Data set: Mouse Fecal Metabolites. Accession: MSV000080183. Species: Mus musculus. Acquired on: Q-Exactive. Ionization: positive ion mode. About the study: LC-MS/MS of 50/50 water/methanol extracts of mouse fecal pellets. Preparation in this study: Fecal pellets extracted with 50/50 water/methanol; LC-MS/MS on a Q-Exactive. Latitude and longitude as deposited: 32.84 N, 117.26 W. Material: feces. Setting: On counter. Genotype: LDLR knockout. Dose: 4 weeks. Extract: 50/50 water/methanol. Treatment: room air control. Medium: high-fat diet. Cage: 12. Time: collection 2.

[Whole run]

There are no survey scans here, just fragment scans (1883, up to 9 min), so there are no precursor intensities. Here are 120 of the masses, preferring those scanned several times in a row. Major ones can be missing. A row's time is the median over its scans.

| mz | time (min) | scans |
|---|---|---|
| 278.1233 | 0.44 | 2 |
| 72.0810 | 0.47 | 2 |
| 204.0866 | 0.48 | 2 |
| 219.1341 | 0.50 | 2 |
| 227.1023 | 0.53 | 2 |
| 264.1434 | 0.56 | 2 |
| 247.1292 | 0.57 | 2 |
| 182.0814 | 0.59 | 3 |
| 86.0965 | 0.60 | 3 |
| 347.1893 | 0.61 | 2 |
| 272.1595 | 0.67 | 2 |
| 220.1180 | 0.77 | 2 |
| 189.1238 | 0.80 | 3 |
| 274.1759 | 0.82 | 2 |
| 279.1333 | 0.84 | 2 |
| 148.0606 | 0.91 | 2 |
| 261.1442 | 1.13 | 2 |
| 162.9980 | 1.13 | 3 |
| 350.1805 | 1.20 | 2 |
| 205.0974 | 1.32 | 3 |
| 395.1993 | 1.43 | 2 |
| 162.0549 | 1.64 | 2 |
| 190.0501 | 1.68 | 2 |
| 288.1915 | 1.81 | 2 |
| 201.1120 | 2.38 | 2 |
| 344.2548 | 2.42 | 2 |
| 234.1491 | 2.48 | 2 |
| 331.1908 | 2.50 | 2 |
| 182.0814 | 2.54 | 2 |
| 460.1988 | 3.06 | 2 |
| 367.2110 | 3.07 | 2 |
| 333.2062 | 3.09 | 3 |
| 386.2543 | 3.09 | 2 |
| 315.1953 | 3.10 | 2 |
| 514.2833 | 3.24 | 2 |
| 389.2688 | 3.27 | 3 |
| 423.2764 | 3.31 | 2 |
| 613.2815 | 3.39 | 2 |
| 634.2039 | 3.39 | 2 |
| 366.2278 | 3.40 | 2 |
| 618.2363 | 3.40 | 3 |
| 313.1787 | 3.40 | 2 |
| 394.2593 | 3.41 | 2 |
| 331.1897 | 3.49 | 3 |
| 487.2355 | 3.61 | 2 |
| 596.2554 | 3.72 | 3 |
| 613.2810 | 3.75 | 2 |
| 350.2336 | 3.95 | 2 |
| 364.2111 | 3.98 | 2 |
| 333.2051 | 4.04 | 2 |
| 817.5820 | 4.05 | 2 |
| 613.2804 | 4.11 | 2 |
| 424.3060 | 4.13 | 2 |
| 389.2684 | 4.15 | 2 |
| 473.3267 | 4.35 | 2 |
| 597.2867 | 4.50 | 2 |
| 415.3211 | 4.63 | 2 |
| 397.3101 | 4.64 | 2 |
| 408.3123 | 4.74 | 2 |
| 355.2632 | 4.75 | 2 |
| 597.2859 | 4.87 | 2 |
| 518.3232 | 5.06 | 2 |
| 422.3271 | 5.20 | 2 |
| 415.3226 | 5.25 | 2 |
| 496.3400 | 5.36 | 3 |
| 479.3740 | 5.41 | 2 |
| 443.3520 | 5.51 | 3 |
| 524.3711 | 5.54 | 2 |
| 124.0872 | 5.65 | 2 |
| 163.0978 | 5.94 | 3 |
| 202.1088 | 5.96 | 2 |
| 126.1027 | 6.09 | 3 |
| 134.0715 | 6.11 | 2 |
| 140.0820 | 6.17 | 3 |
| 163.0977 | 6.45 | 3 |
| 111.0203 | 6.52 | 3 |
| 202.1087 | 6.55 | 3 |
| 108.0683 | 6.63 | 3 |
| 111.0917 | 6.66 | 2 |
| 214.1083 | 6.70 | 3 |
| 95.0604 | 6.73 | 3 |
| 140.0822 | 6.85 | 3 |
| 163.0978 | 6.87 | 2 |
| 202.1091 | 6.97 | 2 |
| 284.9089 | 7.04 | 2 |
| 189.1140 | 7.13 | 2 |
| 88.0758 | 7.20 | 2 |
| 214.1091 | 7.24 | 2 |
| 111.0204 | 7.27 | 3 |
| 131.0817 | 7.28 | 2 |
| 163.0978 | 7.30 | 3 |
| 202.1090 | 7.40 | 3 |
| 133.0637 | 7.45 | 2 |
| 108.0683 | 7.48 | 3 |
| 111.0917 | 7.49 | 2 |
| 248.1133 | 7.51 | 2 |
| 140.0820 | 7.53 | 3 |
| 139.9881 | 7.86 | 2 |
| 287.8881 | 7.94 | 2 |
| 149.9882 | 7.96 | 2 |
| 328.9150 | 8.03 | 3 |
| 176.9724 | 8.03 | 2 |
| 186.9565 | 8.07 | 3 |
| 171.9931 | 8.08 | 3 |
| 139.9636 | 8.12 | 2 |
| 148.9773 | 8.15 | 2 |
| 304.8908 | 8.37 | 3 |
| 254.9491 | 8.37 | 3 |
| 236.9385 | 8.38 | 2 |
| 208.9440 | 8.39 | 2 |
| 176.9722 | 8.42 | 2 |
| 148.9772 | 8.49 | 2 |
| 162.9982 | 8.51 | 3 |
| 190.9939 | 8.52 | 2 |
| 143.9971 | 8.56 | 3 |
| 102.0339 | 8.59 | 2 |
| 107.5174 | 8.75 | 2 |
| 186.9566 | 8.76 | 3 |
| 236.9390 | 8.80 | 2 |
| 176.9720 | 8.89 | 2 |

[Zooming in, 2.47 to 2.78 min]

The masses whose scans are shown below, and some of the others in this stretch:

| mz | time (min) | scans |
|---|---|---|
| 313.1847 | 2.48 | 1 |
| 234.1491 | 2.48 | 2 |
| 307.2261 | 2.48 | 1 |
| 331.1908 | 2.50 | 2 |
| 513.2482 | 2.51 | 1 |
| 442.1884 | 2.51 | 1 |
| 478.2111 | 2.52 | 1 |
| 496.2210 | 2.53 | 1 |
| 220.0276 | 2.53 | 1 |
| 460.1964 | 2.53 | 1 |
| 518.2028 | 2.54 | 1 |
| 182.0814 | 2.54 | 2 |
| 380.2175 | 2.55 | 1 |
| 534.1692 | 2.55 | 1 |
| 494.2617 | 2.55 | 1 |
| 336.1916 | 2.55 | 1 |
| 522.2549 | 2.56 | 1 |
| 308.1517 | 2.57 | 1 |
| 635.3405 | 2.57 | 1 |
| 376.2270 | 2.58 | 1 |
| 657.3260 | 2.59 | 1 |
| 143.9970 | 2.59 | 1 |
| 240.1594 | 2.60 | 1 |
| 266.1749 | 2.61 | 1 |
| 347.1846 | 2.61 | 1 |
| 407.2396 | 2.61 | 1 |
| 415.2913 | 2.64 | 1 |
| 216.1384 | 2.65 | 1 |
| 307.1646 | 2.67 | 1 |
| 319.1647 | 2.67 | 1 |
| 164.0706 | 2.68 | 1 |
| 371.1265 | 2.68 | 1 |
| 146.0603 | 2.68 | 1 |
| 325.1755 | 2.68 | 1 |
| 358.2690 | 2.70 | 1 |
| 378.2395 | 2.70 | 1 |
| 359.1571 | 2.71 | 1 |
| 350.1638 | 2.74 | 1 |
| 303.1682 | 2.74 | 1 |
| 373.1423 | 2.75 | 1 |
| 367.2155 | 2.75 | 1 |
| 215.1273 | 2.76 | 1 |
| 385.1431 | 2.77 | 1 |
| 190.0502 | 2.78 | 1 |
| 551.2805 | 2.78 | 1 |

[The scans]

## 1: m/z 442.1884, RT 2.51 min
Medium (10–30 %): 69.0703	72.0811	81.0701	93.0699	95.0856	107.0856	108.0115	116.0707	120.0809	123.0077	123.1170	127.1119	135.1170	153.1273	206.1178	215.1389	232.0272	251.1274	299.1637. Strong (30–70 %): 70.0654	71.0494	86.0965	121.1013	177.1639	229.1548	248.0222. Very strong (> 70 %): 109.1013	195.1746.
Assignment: Small ions: 121.1013 C9H13+, 109.1013 C8H13+, 107.0856 C8H11+, 86.0965 C5H12N+, 70.0654 C4H8N+. Possible markers: 86.0965 (leucine or isoleucine immonium), 70.0654 (proline immonium).

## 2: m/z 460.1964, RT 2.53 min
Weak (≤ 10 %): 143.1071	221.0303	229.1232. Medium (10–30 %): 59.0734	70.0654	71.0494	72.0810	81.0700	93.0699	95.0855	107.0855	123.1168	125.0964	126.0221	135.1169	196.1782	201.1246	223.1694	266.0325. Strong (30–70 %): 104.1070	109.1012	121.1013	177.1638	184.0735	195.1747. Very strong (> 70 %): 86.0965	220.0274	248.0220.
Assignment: Small ions: 121.1013 C9H13+, 109.1012 C8H13+, 104.1070 C5H14NO+, 86.0965 C5H12N+, 70.0654 C4H8N+. Possible markers: 104.1070 (choline), 70.0654 (proline immonium).

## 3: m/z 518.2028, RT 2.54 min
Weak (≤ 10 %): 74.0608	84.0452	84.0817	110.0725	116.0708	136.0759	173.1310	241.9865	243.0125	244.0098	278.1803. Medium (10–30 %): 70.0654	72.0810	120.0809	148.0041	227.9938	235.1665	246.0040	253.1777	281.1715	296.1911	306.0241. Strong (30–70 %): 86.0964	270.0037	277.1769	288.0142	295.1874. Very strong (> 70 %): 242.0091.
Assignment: Small ions: 120.0809 C8H10N+, 116.0708 C5H10NO2+, 86.0964 C5H12N+, 72.0810 C4H10N+, 70.0654 C4H8N+. Possible markers: 120.0809 (phenylalanine immonium), 86.0964 (leucine or isoleucine immonium), 70.0654 (proline immonium).

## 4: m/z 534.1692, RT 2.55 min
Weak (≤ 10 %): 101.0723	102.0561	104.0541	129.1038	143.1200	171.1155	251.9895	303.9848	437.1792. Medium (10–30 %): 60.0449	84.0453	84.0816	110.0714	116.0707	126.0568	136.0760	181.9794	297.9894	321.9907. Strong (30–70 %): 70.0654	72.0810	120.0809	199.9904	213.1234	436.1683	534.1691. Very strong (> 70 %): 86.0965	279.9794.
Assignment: Small ions: 120.0809 C8H10N+, 116.0707 C5H10NO2+, 86.0965 C5H12N+, 72.0810 C4H10N+, 70.0654 C4H8N+. Possible markers: 120.0809 (phenylalanine immonium), 86.0965 (leucine or isoleucine immonium), 70.0654 (proline immonium).

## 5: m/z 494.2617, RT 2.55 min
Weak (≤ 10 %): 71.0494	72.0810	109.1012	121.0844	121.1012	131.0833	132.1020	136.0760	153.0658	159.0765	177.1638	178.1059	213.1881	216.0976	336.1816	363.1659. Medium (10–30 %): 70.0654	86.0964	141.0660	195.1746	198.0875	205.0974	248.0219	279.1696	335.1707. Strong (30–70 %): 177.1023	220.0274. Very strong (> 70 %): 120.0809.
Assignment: Ion formula probably C23H36N5O7+.

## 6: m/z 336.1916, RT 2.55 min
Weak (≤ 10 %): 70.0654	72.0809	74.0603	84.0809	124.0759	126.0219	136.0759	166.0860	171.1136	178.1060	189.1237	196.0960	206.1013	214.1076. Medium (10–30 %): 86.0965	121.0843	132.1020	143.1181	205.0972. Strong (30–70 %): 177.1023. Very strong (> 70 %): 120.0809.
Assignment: [M+H]+ of C17H25N3O4; a weak lead is Gly-Leu-Phe, CC(C)CC(NC(=O)CN)C(=O)NC(Cc1ccccc1)C(=O)O or something close to it.
Structure candidates for C17H25N3O4 [M+H]+, most likely first:
Gly-Leu-Phe, CC(C)CC(NC(=O)CN)C(=O)NC(Cc1ccccc1)C(=O)O: 0.29
Gly-Phe-Leu, CC(C)CC(NC(=O)C(Cc1ccccc1)NC(=O)CN)C(=O)O: 0.05
Gly-Phe-Ile, CCC(C)C(NC(=O)C(Cc1ccccc1)NC(=O)CN)C(=O)O: 0.05
Gly-Ile-Phe, CCC(C)C(NC(=O)CN)C(=O)NC(Cc1ccccc1)C(=O)O: 0.05
something else: 0.56

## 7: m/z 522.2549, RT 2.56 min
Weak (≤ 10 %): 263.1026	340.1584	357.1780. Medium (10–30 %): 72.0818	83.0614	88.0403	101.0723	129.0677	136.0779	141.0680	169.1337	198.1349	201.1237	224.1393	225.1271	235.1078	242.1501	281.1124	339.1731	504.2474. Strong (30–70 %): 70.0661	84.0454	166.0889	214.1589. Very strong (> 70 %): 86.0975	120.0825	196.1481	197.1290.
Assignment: Mass differences fit H2O to 504.2474. C24H36N5O8+; most likely C24H35N5O8 as [M+H]+. No structure assigned. Likely class: Polypeptides.
Structure candidates for C24H35N5O8 [M+H]+, most likely first:
CC(C)CC(NC(=O)C(N)CCC(N)=O)C(=O)NC(CC(=O)O)C(=O)NC(Cc1ccccc1)C(=O)O (in silico): 0.15
CCC(C)C(NC(=O)C(N)CCC(N)=O)C(=O)NC(CC(=O)O)C(=O)NC(Cc1ccccc1)C(=O)O (in silico): 0.05
something else: 0.80

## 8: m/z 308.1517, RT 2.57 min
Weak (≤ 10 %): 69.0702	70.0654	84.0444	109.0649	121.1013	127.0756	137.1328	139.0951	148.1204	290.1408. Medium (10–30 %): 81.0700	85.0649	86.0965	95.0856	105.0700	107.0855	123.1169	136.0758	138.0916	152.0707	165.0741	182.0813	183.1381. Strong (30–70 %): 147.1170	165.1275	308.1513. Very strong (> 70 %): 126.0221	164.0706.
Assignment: C13H26NO5S+; most likely C13H25NO5S as [M+H]+. No structure assigned.

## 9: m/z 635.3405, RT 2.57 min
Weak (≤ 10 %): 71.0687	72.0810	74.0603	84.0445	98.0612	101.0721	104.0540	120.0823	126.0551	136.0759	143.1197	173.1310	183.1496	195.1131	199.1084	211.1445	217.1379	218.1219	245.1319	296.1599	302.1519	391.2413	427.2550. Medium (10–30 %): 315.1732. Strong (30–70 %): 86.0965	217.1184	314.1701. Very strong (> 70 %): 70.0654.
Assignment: Ion formula probably C30H47N6O9+.

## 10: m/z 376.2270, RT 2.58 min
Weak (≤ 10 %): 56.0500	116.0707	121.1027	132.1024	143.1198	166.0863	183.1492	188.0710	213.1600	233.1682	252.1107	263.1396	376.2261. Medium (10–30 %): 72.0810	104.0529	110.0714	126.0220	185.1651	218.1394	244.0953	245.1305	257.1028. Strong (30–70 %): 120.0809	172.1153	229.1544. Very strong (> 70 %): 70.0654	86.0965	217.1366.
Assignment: Small ions: 120.0809 C8H10N+, 116.0707 C5H10NO2+, 86.0965 C5H12N+, 72.0810 C4H10N+, 70.0654 C4H8N+. Possible markers: 120.0809 (phenylalanine immonium), 86.0965 (leucine or isoleucine immonium), 70.0654 (proline immonium). Formula candidates: C17H34N3O4S+ 0.09.

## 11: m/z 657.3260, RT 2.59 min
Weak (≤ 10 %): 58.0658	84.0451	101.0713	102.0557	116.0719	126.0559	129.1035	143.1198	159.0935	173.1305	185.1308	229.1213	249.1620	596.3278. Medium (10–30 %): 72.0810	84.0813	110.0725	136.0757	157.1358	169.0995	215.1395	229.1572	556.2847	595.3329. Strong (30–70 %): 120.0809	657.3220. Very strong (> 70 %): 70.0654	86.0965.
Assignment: Ion formula probably C30H46N6NaO9+. Another ion of the same compound would help confirm this.

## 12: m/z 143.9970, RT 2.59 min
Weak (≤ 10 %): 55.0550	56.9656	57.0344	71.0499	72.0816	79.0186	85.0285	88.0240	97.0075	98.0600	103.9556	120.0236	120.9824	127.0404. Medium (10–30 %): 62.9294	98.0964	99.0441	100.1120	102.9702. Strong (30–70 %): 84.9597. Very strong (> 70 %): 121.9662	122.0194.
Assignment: Likely inorganic or metal-containing ion. This scan alone may not settle the call.

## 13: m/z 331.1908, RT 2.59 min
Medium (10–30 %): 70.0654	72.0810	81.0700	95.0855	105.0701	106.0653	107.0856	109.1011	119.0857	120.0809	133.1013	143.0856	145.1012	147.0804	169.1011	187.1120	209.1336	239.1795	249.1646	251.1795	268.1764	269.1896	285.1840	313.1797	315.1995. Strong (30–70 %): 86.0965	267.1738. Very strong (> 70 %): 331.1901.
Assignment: Mass differences fit H2O to 313.1797, CH2O2 + H2O to 267.1738. Small ions: 145.1012 C11H13+, 133.1013 C10H13+, 120.0809 C8H10N+, 86.0965 C5H12N+, 70.0654 C4H8N+. Possible markers: 120.0809 (phenylalanine immonium), 86.0965 (leucine or isoleucine immonium), 70.0654 (proline immonium).

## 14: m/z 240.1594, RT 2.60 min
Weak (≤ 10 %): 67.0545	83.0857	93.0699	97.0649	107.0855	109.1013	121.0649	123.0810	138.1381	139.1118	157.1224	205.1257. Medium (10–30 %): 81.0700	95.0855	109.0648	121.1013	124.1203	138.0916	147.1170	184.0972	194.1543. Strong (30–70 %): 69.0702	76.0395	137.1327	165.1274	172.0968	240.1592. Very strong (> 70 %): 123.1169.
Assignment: C13H22NO3+; most likely C13H21NO3 as [M+H]+. No structure assigned. Likely class: Carboxylic acids and derivatives.
Structure candidates for C13H21NO3 [M+H]+, most likely first:
CC(C)=CCCC(C)=CCC(=O)NCC(=O)O (in silico): 0.10
C=C(C)C(CC=C(C)C)CC(=O)NCC(=O)O (in silico): 0.04
something else: 0.86

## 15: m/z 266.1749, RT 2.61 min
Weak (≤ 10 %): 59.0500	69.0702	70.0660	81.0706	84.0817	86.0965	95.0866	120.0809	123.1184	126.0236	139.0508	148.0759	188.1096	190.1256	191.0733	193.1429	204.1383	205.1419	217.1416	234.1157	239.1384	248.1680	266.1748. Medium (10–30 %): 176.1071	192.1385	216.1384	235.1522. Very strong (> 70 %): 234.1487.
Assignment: Mass differences fit CH4O to 234.1487. C15H24NO3+; most likely C15H23NO3 as [M+H]+. No structure assigned.

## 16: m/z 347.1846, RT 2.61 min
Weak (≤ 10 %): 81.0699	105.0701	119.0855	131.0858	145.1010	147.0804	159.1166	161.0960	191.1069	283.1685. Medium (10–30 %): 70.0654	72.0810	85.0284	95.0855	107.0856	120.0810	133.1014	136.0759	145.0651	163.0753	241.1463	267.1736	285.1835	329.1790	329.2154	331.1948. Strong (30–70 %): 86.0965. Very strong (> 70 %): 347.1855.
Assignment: Mass differences fit CH2O2 + H2O to 283.1685. Small ions: 107.0856 C8H11+, 86.0965 C5H12N+, 85.0284 C4H5O2+, 72.0810 C4H10N+, 70.0654 C4H8N+. Possible markers: 86.0965 (leucine or isoleucine immonium), 70.0654 (proline immonium).

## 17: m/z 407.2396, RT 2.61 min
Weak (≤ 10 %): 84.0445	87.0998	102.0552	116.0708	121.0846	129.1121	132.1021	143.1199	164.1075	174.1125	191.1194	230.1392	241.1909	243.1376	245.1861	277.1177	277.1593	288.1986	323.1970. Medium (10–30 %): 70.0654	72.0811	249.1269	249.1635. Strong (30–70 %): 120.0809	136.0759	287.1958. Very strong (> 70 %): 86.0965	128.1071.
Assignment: Small ions: 120.0809 C8H10N+, 86.0965 C5H12N+, 72.0811 C4H10N+, 70.0654 C4H8N+. Possible markers: 120.0809 (phenylalanine immonium), 86.0965 (leucine or isoleucine immonium), 70.0654 (proline immonium).

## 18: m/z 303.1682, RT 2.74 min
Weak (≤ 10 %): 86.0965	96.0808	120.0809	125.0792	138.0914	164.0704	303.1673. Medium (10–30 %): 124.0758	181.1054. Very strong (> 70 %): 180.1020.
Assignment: Ion formula probably C17H23N2O3+.

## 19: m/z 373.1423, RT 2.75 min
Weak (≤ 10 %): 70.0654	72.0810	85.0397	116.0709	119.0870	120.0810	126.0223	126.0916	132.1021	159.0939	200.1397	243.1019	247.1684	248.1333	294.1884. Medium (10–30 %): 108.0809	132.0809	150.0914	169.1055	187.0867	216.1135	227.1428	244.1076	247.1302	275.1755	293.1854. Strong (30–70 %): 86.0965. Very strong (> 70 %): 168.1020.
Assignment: Mass differences fit SO3 to 293.1854. Small ions: 132.0809 C9H10N+, 108.0809 C7H10N+, 86.0965 C5H12N+, 72.0810 C4H10N+, 70.0654 C4H8N+. Possible markers: 86.0965 (leucine or isoleucine immonium). Formula candidates: C16H25N2O6S+ 0.10.

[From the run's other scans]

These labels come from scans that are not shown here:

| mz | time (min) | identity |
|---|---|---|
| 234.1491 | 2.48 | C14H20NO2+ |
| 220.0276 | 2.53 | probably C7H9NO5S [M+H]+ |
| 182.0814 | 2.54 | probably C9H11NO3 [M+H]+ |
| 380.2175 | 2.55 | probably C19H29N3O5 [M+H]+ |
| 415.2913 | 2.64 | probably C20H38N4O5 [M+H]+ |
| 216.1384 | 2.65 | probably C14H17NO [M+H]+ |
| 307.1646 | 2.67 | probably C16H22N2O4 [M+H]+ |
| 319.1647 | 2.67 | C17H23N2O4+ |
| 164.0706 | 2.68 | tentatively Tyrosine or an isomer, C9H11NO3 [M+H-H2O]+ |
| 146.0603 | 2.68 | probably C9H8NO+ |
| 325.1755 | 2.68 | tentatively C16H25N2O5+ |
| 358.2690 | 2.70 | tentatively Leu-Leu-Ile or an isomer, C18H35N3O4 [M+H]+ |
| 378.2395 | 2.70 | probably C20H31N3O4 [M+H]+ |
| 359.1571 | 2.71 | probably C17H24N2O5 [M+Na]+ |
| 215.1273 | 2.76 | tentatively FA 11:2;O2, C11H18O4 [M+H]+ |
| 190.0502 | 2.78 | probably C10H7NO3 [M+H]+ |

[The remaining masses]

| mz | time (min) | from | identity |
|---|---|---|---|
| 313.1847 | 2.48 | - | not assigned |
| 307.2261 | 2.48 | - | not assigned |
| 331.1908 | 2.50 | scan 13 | not assigned |
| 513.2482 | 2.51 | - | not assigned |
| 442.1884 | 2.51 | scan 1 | not assigned |
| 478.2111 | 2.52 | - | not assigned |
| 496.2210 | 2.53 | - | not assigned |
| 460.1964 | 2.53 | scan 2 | not assigned |
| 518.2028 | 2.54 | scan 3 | not assigned |
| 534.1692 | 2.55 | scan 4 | not assigned |
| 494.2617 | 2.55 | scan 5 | tentatively C23H36N5O7+ |
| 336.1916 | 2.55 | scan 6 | tentatively Gly-Leu-Phe or an isomer, C17H25N3O4 [M+H]+ |
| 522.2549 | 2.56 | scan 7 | probably C24H35N5O8 [M+H]+ |
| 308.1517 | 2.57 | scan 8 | probably C13H25NO5S [M+H]+ |
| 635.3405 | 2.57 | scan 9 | tentatively C30H47N6O9+ |
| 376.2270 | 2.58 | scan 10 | not assigned |
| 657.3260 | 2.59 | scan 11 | tentatively C30H46N6NaO9+ |
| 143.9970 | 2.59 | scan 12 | probably an inorganic or metal-containing ion |
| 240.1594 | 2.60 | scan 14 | probably C13H21NO3 [M+H]+ |
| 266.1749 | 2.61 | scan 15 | probably C15H23NO3 [M+H]+ |
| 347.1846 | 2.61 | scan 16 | not assigned |
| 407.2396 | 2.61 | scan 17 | not assigned |
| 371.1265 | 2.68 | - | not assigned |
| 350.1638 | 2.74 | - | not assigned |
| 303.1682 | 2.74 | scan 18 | tentatively C17H23N2O3+ |
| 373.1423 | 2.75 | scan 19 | not assigned |
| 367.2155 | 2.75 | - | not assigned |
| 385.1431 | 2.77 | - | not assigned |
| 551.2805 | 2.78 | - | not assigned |